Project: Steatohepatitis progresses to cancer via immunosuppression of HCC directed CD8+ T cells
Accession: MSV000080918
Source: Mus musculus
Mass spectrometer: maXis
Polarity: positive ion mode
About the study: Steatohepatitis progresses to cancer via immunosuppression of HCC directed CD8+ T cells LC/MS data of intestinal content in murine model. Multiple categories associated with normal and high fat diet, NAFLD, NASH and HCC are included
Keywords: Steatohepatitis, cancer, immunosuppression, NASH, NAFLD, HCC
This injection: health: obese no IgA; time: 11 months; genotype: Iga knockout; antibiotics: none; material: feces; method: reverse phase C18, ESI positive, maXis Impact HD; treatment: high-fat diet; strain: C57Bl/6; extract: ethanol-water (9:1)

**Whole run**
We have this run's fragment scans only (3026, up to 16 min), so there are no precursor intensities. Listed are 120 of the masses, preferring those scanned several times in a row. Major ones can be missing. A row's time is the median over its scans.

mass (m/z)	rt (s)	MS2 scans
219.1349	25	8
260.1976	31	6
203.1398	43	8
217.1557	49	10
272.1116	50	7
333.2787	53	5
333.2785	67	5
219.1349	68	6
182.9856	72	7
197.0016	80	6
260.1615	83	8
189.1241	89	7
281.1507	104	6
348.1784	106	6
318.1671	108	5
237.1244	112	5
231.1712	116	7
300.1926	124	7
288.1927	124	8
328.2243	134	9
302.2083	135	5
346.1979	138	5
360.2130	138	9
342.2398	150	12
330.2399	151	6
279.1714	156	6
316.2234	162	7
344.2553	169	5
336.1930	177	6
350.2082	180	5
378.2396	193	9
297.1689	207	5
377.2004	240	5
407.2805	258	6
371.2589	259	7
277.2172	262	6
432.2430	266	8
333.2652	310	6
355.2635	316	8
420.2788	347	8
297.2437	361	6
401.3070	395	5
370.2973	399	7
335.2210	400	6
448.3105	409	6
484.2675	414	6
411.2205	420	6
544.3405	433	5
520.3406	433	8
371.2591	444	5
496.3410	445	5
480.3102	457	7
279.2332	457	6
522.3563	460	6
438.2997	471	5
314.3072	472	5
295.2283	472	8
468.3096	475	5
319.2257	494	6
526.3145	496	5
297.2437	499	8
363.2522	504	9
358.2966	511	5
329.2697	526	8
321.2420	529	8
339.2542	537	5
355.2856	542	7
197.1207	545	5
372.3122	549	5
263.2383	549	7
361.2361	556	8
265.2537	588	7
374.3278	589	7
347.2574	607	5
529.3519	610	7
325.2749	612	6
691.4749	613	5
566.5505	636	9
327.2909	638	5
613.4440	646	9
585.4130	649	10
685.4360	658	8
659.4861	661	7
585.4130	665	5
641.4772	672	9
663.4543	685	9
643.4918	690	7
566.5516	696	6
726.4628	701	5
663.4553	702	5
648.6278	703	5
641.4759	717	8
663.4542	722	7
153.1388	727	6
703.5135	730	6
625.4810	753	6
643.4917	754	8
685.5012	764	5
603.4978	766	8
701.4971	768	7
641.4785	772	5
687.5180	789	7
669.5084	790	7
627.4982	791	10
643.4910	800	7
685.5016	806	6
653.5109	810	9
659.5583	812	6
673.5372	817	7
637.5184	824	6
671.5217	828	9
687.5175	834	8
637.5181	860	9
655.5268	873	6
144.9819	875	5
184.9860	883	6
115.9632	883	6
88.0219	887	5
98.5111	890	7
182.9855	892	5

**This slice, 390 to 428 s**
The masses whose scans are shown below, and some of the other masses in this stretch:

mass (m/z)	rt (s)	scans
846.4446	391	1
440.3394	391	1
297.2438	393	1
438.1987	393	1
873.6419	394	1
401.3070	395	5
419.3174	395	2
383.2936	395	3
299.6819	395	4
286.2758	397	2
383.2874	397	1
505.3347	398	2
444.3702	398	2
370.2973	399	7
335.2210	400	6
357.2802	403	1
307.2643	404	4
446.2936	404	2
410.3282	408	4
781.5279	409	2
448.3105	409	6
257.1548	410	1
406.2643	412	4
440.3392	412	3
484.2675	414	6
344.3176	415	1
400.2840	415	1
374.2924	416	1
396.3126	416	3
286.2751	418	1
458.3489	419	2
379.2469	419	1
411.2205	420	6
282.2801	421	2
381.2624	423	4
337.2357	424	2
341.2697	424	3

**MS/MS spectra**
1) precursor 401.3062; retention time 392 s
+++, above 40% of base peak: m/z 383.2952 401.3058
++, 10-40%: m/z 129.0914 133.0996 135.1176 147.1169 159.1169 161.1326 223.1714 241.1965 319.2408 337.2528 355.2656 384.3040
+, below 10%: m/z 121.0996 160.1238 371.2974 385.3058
The ion is C26H41O3+. Confidence 1.00.
Peak assignments: 401.3058 precursor | 384.3040 C26H40O2+• | 383.2952 C26H39O2+ | 355.2656 C24H35O2+ | 337.2528 C24H33O+ | 319.2408 C24H31+ | 241.1965 C18H25+ | 161.1326 C12H17+ | 159.1169 C12H15+ | 147.1169 C11H15+ | 135.1176 C10H15+ | 129.0914 C7H13O2+

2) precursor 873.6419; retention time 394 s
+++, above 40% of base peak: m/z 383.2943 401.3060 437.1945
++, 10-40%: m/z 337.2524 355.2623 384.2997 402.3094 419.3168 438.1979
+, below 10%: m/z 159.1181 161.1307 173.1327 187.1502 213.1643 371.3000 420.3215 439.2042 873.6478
The ion is C52H89O10+. Confidence 0.99.
Peak assignments: 873.6478 precursor | 437.1945 C26H29O6+ | 419.3168 C26H43O4+ | 401.3060 C26H41O3+ | 383.2943 C26H39O2+ | 355.2623 C24H35O2+ | 337.2524 C24H33O+ | 213.1643 C16H21+ | 173.1327 C13H17+

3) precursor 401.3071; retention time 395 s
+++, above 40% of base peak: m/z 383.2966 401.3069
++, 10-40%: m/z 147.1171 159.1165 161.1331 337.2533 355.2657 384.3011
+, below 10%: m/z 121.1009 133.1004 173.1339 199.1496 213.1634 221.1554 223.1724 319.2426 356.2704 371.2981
The ion is C26H41O3+. Confidence 1.00. Class: Steroids and steroid derivatives.
Peak assignments: 401.3069 precursor | 383.2966 C26H39O2+ | 355.2657 C24H35O2+ | 337.2533 C24H33O+ | 319.2426 C24H31+ | 213.1634 C16H21+ | 199.1496 C15H19+ | 161.1331 C12H17+ | 159.1165 C12H15+ | 147.1171 C11H15+ | 133.1004 C10H13+ | 121.1009 C9H13+

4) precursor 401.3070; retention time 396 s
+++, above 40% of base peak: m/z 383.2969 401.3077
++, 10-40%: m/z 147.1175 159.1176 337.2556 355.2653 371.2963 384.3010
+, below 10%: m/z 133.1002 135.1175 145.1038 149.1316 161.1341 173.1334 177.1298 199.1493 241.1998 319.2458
The ion is C26H41O3+. Confidence 1.00. Class: Steroids and steroid derivatives.
Peak assignments: 401.3077 precursor | 383.2969 C26H39O2+ | 371.2963 C25H39O2+ | 355.2653 C24H35O2+ | 199.1493 C15H19+ | 173.1334 C13H17+ | 159.1176 C12H15+ | 149.1316 C11H17+ | 147.1175 C11H15+ | 135.1175 C10H15+ | 133.1002 C10H13+

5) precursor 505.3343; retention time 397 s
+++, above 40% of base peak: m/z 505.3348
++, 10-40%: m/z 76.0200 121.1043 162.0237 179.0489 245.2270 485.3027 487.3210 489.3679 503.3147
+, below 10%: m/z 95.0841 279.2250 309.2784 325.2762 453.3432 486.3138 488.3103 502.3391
Mass differences fit H2O to 487.3210. No formula scored well. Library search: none.

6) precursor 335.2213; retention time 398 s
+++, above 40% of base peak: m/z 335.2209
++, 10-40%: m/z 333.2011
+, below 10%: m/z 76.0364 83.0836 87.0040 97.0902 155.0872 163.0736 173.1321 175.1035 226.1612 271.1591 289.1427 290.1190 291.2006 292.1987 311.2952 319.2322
The ion is C20H31O4+. A better scan would help confirm this.

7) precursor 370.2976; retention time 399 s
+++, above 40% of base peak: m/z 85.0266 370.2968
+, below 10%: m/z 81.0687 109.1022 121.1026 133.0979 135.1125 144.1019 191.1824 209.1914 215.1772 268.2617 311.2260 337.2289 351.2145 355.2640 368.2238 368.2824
The ion is C21H40NO4+.

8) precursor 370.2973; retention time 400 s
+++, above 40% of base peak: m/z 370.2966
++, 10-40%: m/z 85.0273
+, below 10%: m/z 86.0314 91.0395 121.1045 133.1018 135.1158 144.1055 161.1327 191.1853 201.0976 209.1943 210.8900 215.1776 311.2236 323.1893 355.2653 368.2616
The ion is C21H40NO4+. A better scan would help confirm this. Confidence 0.95.
Peak assignments: 370.2966 precursor | 311.2236 C18H31O4+ | 161.1327 C12H17+ | 135.1158 C10H15+ | 133.1018 C10H13+ | 85.0273 C4H5O2+

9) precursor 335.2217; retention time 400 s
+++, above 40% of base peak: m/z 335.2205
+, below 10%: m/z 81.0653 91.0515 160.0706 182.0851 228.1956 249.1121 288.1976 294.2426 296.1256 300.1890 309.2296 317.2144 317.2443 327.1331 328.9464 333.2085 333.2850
Tentative composition C20H31O4+.

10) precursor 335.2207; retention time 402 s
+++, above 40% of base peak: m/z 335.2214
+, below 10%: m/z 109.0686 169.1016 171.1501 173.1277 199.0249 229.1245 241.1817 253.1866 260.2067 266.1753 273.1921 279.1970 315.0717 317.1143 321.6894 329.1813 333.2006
By mass alone: 171.1501 C9H19N2O+. No formula scored well. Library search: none.

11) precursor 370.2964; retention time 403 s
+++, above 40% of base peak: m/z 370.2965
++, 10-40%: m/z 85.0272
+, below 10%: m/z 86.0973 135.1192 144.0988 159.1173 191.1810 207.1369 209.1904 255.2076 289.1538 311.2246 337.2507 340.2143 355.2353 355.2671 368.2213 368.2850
The ion is C21H40NO4+. A better scan would help confirm this.

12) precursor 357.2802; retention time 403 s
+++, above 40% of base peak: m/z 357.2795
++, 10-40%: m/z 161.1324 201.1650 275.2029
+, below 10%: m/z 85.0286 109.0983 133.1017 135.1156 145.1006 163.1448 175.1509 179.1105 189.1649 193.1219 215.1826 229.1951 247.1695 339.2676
The ion is C24H37O2+.

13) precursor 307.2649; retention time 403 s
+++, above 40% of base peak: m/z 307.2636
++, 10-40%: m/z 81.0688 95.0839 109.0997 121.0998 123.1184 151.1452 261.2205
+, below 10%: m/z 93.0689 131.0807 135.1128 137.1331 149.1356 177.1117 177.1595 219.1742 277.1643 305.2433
The ion is C20H35O2+. A better scan would help confirm this.

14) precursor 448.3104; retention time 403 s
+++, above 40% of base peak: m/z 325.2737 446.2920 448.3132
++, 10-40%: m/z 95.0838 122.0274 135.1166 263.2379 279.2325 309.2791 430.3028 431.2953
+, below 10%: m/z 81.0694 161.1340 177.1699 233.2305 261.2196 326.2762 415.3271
By mass alone: 135.1166 C10H15+, 81.0694 C6H9+. No formula scored well. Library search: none.

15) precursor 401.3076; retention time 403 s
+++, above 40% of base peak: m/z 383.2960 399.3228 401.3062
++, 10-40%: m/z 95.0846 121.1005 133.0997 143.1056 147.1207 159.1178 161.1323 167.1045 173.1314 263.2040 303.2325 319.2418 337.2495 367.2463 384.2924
Tentative composition C26H41O3+.

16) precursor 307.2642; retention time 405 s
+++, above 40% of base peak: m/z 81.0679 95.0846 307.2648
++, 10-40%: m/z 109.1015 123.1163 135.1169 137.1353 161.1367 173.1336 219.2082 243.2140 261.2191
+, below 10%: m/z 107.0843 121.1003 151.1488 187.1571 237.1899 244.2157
The ion is C20H35O2+. A better scan would help confirm this.

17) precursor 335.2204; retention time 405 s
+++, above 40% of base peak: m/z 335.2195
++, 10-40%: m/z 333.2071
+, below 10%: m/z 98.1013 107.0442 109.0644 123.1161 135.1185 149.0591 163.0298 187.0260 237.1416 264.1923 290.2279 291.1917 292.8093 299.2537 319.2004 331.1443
Tentative composition C20H31O4+. A better scan would help confirm this.

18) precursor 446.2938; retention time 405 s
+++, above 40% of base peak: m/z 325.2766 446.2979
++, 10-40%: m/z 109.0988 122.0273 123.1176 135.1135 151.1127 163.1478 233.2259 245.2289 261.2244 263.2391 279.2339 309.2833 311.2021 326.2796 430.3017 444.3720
By mass alone: 163.1478 C12H19+, 151.1127 C10H15O+, 123.1176 C9H15+. No formula scored well. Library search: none.

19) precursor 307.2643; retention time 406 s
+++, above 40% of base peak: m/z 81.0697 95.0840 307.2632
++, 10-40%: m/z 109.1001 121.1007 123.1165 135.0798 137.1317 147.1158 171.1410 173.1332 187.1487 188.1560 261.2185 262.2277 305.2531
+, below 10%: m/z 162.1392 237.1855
The ion is C20H35O2+.

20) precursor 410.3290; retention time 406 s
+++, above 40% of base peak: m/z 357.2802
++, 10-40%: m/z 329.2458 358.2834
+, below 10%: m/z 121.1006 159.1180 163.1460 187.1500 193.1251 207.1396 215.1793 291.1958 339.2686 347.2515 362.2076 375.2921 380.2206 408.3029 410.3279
[M+NH4]+ of C24H40O4; a weak lead is ChenoDeoxyCholic acid, CC(CCC(=O)O)C1CCC2C3C(O)CC4CC(O)CCC4(C)C3CCC12C or something close to it. Confidence 0.56.
Peak assignments: 410.3279 precursor | 375.2921 C24H39O3+ | 357.2802 C24H37O2+ | 339.2686 C24H35O+ | 329.2458 C22H33O2+ | 215.1793 C16H23+ | 159.1180 C12H15+ | 121.1006 C9H13+
Chance of each structure for C24H40O4 [M+NH4]+: ChenoDeoxyCholic acid, CC(CCC(=O)O)C1CCC2C3C(O)CC4CC(O)CCC4(C)C3CCC12C (0.15) | Hyodeoxycholic acid, CC(CCC(=O)O)C1CCC2C3CC(O)C4CC(O)CCC4(C)C3CCC12C (0.03) | something else (0.82)

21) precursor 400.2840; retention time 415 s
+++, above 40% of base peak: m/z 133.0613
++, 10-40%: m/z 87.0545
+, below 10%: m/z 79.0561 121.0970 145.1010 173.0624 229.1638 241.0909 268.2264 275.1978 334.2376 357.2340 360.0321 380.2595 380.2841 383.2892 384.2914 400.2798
Tentative composition C20H38N3O5+. A better scan would help confirm this. Confidence 0.65.
Peak assignments: 400.2798 precursor | 275.1978 C13H27N2O4+ | 268.2264 C16H30NO2+ | 145.1010 C11H13+ | 133.0613 C4H9N2O3+ | 121.0970 C4H13N2O2+ | 87.0545 C3H7N2O+
Chance of each structure for C20H37N3O5 [M+H]+: CCCCCCCCCCCCCC(=O)NCC(=O)NC(CC(N)=O)C(=O)O (0.23) | something else (0.77)

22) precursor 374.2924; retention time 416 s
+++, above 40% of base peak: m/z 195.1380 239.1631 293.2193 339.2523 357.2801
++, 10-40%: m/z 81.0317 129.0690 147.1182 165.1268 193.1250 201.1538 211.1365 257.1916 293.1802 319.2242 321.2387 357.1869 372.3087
Formula candidates: C20H40NO5+, score 0.60. If right, neutral C20H39NO5, [M+H]+. If C20H40NO5+: assigned product ions: 339.2523 C20H35O4+, 257.1916 C18H25O+, 195.1380 C12H19O2+, 165.1268 C11H17O+, 129.0690 C10H9+. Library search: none.

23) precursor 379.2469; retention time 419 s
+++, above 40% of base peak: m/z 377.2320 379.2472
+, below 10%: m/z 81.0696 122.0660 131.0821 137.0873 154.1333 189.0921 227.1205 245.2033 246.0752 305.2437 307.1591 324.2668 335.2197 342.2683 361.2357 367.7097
Tentative composition C20H36NaO5+.

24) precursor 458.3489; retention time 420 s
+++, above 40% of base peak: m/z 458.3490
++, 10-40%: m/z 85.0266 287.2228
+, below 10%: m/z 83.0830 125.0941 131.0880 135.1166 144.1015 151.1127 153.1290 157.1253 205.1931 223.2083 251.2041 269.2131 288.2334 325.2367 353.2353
Tentative composition C25H48NO6+.

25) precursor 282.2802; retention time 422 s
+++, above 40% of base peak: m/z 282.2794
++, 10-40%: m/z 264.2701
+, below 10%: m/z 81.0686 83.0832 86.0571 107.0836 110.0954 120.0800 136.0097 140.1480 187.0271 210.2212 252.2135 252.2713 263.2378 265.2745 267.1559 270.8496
The ion is C18H36NO+.

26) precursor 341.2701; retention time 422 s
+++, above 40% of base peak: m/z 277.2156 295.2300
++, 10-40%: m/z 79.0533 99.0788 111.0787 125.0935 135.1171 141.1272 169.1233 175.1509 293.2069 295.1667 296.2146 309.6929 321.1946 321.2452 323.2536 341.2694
The ion is C20H37O4+. Much of the strong signal is not assigned to this ion.

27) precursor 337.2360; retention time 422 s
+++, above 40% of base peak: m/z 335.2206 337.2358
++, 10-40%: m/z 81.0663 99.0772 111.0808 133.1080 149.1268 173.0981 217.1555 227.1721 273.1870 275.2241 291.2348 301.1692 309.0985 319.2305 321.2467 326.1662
No formula scored well. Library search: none.

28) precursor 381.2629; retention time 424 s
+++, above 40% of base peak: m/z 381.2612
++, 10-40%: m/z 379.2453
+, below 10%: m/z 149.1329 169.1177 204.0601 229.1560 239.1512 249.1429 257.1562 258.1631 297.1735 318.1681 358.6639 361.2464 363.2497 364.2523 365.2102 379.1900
Mass differences fit H2O to 363.2497. By mass alone: 149.1329 C11H17+. No formula scored well. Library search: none.

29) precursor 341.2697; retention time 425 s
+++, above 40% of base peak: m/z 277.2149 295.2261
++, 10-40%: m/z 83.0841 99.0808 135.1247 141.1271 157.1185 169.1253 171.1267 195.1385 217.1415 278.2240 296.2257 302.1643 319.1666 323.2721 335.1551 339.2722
Tentative composition C20H37O4+. Confidence 0.83.
Peak assignments: 295.2261 C18H31O3+ | 278.2240 C18H30O2+• | 277.2149 C18H29O2+ | 195.1385 C12H19O2+ | 141.1271 C9H17O+ | 99.0808 C6H11O+

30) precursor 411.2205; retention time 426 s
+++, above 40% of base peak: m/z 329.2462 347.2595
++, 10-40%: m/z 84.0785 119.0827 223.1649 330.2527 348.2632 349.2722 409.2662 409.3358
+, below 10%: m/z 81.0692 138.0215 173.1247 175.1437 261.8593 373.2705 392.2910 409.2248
Ion C20H36NaO5S+, likely [M+Na]+ of C20H36O5S; structure open. Confidence 0.83. Class: Fatty Acyls. A better scan would help confirm this.
Peak assignments: 329.2462 C20H34NaO2+ | 81.0692 C6H9+

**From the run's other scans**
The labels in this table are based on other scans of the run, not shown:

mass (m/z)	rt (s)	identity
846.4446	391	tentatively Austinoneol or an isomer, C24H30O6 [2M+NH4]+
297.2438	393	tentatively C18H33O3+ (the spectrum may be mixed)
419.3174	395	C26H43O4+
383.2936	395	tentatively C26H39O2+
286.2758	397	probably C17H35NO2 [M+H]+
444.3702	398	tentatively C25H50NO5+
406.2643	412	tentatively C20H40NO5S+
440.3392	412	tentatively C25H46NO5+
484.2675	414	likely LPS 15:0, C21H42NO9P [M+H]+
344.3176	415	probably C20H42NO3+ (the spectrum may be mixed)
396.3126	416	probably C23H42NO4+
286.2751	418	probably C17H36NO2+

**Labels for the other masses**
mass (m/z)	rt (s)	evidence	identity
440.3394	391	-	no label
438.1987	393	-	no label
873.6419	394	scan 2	C52H89O10+
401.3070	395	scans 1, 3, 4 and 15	C26H41O3+
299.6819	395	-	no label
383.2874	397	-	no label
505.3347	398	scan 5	no label
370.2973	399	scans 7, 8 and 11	probably C21H40NO4+
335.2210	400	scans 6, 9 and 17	probably C20H31O4+
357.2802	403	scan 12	probably C24H37O2+
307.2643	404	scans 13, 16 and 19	probably C20H35O2+
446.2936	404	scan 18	no label
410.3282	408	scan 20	tentatively ChenoDeoxyCholic acid or an isomer, C24H40O4 [M+NH4]+
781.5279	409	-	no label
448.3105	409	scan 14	no label
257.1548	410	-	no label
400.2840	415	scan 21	tentatively C20H38N3O5+
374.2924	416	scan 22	no label
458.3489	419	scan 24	tentatively C25H48NO6+
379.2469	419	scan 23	tentatively C20H36NaO5+
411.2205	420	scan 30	probably C20H36O5S [M+Na]+
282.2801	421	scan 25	probably C18H36NO+
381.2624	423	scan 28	no label
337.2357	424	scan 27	no label
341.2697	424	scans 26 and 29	probably C20H37O4+ (the spectrum may be mixed)